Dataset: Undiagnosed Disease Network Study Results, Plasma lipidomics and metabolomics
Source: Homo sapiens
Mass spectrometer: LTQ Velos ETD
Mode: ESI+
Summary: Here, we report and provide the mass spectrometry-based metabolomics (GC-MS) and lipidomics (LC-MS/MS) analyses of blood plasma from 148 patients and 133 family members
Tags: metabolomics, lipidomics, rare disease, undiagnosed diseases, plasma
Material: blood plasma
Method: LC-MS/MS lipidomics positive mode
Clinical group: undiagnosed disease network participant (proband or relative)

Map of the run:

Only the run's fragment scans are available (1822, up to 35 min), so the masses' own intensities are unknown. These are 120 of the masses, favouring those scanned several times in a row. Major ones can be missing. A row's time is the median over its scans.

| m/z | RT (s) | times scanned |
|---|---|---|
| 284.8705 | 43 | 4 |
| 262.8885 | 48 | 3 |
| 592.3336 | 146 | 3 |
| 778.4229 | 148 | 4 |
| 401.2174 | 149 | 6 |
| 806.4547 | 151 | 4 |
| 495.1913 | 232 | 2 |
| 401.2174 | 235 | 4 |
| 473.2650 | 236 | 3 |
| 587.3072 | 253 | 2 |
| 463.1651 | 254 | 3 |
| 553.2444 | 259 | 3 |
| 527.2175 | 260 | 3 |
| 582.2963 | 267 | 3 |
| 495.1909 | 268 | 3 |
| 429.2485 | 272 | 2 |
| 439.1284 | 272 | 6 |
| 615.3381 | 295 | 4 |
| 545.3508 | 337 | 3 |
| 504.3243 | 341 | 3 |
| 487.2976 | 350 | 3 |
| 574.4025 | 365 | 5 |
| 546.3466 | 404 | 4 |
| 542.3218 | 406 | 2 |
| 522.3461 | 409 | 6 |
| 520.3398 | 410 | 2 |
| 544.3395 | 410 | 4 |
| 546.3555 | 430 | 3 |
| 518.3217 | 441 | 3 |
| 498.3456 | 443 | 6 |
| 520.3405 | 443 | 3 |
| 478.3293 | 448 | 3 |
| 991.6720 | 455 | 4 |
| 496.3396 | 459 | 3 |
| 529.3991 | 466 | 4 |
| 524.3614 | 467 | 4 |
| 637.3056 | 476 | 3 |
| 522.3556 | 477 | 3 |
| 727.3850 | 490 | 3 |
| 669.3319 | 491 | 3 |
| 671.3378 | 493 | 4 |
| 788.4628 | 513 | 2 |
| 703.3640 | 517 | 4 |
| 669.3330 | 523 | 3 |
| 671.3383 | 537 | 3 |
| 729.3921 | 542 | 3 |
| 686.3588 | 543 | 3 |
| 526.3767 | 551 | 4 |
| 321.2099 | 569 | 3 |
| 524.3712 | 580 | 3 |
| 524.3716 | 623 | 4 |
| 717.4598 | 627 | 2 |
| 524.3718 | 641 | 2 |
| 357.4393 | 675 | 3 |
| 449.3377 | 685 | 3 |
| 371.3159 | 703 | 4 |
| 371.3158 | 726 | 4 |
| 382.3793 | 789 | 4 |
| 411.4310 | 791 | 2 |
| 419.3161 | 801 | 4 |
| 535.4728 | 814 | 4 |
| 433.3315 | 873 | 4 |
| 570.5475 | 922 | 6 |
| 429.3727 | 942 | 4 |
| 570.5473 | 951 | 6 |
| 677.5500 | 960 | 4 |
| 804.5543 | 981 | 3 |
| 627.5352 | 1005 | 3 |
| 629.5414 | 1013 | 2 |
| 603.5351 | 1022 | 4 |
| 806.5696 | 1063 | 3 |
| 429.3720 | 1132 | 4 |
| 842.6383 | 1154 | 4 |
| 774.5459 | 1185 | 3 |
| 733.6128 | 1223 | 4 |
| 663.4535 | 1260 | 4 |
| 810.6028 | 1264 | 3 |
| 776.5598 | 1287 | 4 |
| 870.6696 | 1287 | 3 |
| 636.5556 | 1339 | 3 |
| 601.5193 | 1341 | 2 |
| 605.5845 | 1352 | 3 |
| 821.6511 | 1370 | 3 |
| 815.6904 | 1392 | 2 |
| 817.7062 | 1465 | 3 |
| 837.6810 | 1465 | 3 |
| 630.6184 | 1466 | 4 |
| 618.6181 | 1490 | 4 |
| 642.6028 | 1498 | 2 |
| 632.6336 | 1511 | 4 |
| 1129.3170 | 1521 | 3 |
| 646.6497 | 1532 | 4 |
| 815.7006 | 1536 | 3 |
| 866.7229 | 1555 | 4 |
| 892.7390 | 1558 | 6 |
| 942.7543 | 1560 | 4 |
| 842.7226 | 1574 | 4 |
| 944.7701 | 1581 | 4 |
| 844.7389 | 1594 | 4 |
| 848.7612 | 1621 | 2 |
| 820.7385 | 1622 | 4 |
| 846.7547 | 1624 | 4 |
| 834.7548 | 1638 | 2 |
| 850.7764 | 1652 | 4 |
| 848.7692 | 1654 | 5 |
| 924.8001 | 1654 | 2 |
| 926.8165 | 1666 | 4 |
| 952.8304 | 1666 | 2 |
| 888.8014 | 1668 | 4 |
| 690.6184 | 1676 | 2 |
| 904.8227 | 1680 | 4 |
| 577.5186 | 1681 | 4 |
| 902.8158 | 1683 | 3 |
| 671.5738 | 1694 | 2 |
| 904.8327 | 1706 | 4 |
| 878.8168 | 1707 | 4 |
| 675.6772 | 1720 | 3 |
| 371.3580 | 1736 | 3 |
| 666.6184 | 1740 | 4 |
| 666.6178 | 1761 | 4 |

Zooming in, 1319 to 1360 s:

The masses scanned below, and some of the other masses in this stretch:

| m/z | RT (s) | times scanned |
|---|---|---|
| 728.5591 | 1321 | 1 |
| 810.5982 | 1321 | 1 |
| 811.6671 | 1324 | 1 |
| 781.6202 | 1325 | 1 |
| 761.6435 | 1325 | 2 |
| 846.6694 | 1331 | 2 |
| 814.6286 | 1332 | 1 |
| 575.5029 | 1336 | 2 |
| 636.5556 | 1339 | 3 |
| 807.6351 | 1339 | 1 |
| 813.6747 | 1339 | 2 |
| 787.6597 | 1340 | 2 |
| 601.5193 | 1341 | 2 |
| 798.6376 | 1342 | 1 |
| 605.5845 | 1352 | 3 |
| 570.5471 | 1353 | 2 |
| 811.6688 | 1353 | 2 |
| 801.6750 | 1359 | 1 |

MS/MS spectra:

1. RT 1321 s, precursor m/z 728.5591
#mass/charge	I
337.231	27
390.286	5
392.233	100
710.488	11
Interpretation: A weak lead: PE 36:1, C41H80NO8P, [M+H-H2O]+.

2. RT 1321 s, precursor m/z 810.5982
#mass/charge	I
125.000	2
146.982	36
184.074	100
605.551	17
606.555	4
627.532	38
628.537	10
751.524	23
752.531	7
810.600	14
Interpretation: Composition C44H86NNaO8P+; not identified further. Class: Glycerophospholipids.

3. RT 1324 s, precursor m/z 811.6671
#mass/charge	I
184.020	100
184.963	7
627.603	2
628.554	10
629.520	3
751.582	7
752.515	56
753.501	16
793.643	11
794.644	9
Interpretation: Tentative composition C47H92N2O6P+. A better scan would help confirm this.

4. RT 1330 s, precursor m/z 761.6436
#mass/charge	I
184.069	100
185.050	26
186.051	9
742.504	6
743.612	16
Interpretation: Tentative composition C43H88N2O6P+. What was isolated is the M+2 isotope of that ion.

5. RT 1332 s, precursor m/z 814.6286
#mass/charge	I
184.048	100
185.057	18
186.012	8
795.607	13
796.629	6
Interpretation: Tentative composition C46H89NO8P+. A better scan would help confirm this. Much of the strong signal is not assigned to this ion.

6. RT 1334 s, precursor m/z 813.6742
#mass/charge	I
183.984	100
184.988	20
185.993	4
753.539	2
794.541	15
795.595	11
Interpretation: Tentative composition C47H92N2O6P+. What was isolated is the M+2 isotope of that ion.

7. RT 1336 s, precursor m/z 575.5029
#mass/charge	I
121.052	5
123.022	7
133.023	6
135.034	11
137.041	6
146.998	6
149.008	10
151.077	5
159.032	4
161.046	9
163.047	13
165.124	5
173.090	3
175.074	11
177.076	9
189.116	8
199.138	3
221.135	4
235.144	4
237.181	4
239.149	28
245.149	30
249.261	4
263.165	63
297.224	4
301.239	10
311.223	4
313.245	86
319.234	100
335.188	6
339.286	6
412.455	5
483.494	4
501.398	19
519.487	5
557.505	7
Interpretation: Tentative composition C37H67O4+. A better scan would help confirm this. Much of the strong signal is not assigned to this ion.

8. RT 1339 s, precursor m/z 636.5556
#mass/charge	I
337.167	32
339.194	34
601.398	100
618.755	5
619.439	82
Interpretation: Composition C39H74NO5+; not identified further. A better scan would help confirm this. Much of the strong signal is not assigned to this ion.

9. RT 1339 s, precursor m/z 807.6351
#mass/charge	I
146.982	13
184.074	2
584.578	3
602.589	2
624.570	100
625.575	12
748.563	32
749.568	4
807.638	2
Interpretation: A weak lead: SM 40:2;O2, C45H89N2O6P, [M+Na]+.

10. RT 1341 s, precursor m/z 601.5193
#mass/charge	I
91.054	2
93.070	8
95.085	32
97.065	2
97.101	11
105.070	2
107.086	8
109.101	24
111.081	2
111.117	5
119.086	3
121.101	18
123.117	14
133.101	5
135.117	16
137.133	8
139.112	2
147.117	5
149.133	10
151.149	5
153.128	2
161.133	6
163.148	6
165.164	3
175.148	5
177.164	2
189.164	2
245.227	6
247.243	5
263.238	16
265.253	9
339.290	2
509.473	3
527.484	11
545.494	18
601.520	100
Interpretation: Tentative composition C39H69O4+.

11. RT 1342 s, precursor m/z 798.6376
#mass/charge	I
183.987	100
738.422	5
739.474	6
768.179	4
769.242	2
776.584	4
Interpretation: Tentative composition C46H89NO7P+. A better scan would help confirm this.

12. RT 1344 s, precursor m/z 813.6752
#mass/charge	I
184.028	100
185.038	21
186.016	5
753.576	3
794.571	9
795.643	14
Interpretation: A weak lead: SM 42:3;O2, C47H91N2O6P, [M+H]+. What was isolated is the M+2 isotope of that ion.

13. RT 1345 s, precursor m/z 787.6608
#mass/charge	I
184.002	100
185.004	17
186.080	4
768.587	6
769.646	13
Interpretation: Tentative composition C45H90N2O6P+. What was isolated is the M+2 isotope of that ion.

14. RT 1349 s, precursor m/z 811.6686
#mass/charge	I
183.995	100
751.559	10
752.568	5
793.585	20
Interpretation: Likely formula C47H91N2O6P ([M+H]+, ion C47H92N2O6P+). A better scan would help confirm this.

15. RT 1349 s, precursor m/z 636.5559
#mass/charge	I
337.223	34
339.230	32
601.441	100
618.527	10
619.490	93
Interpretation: Tentative composition C39H74NO5+. Much of the strong signal is not assigned to this ion.

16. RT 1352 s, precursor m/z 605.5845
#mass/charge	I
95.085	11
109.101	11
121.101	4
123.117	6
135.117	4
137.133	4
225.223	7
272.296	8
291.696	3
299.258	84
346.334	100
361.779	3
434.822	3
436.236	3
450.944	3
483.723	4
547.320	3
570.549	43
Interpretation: Neutral losses: H2O + NH3 to 570.549. Fragments with one fitting formula: 123.117 C9H15+, 109.101 C8H13+, 95.085 C7H11+.

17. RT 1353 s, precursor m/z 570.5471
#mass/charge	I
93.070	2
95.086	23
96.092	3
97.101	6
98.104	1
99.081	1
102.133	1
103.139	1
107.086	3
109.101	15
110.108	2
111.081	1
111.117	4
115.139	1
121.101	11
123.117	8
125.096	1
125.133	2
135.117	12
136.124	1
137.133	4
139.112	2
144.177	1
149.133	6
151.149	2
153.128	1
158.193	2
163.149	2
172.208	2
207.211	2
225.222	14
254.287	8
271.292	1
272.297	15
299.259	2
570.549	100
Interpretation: Tentative composition C35H72NO4+. A better scan would help confirm this.

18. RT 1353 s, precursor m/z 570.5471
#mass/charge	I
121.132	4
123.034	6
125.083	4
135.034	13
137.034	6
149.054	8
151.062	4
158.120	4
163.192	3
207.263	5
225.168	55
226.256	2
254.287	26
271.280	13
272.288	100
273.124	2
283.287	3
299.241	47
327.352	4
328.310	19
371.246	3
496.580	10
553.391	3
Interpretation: Tentative composition C35H72NO4+. A better scan would help confirm this. Much of the strong signal is not assigned to this ion.

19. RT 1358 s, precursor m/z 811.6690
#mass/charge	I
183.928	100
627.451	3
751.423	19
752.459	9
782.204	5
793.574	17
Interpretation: Tentative composition C47H92N2O6P+. A better scan would help confirm this. Much of the strong signal is not assigned to this ion.

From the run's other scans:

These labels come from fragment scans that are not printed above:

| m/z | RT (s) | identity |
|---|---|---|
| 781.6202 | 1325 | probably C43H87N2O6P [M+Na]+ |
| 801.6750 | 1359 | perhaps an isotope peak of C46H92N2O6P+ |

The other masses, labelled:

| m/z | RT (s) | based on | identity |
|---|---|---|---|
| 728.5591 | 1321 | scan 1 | tentatively PE 36:1, C41H80NO8P [M+H-H2O]+ |
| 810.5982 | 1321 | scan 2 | C44H86NNaO8P+ |
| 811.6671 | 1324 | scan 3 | tentatively C47H92N2O6P+ |
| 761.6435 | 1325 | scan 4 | perhaps an isotope peak of C43H88N2O6P+ |
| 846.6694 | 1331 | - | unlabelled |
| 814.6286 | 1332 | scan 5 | tentatively C46H89NO8P+ (the spectrum may be mixed) |
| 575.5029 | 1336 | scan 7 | tentatively C37H67O4+ (the spectrum may be mixed) |
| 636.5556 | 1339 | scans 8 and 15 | probably C39H74NO5+ (the spectrum may be mixed) |
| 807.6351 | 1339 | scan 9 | tentatively SM 40:2;O2, C45H89N2O6P [M+Na]+ |
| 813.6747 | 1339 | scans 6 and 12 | perhaps an isotope peak of C47H92N2O6P+ |
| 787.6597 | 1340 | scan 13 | perhaps an isotope peak of C45H90N2O6P+ |
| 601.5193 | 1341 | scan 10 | tentatively C39H69O4+ |
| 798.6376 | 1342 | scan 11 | tentatively C46H89NO7P+ |
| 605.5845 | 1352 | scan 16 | unlabelled |
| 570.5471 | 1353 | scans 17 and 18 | tentatively C35H72NO4+ |
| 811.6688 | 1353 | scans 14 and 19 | probably C47H91N2O6P [M+H]+ |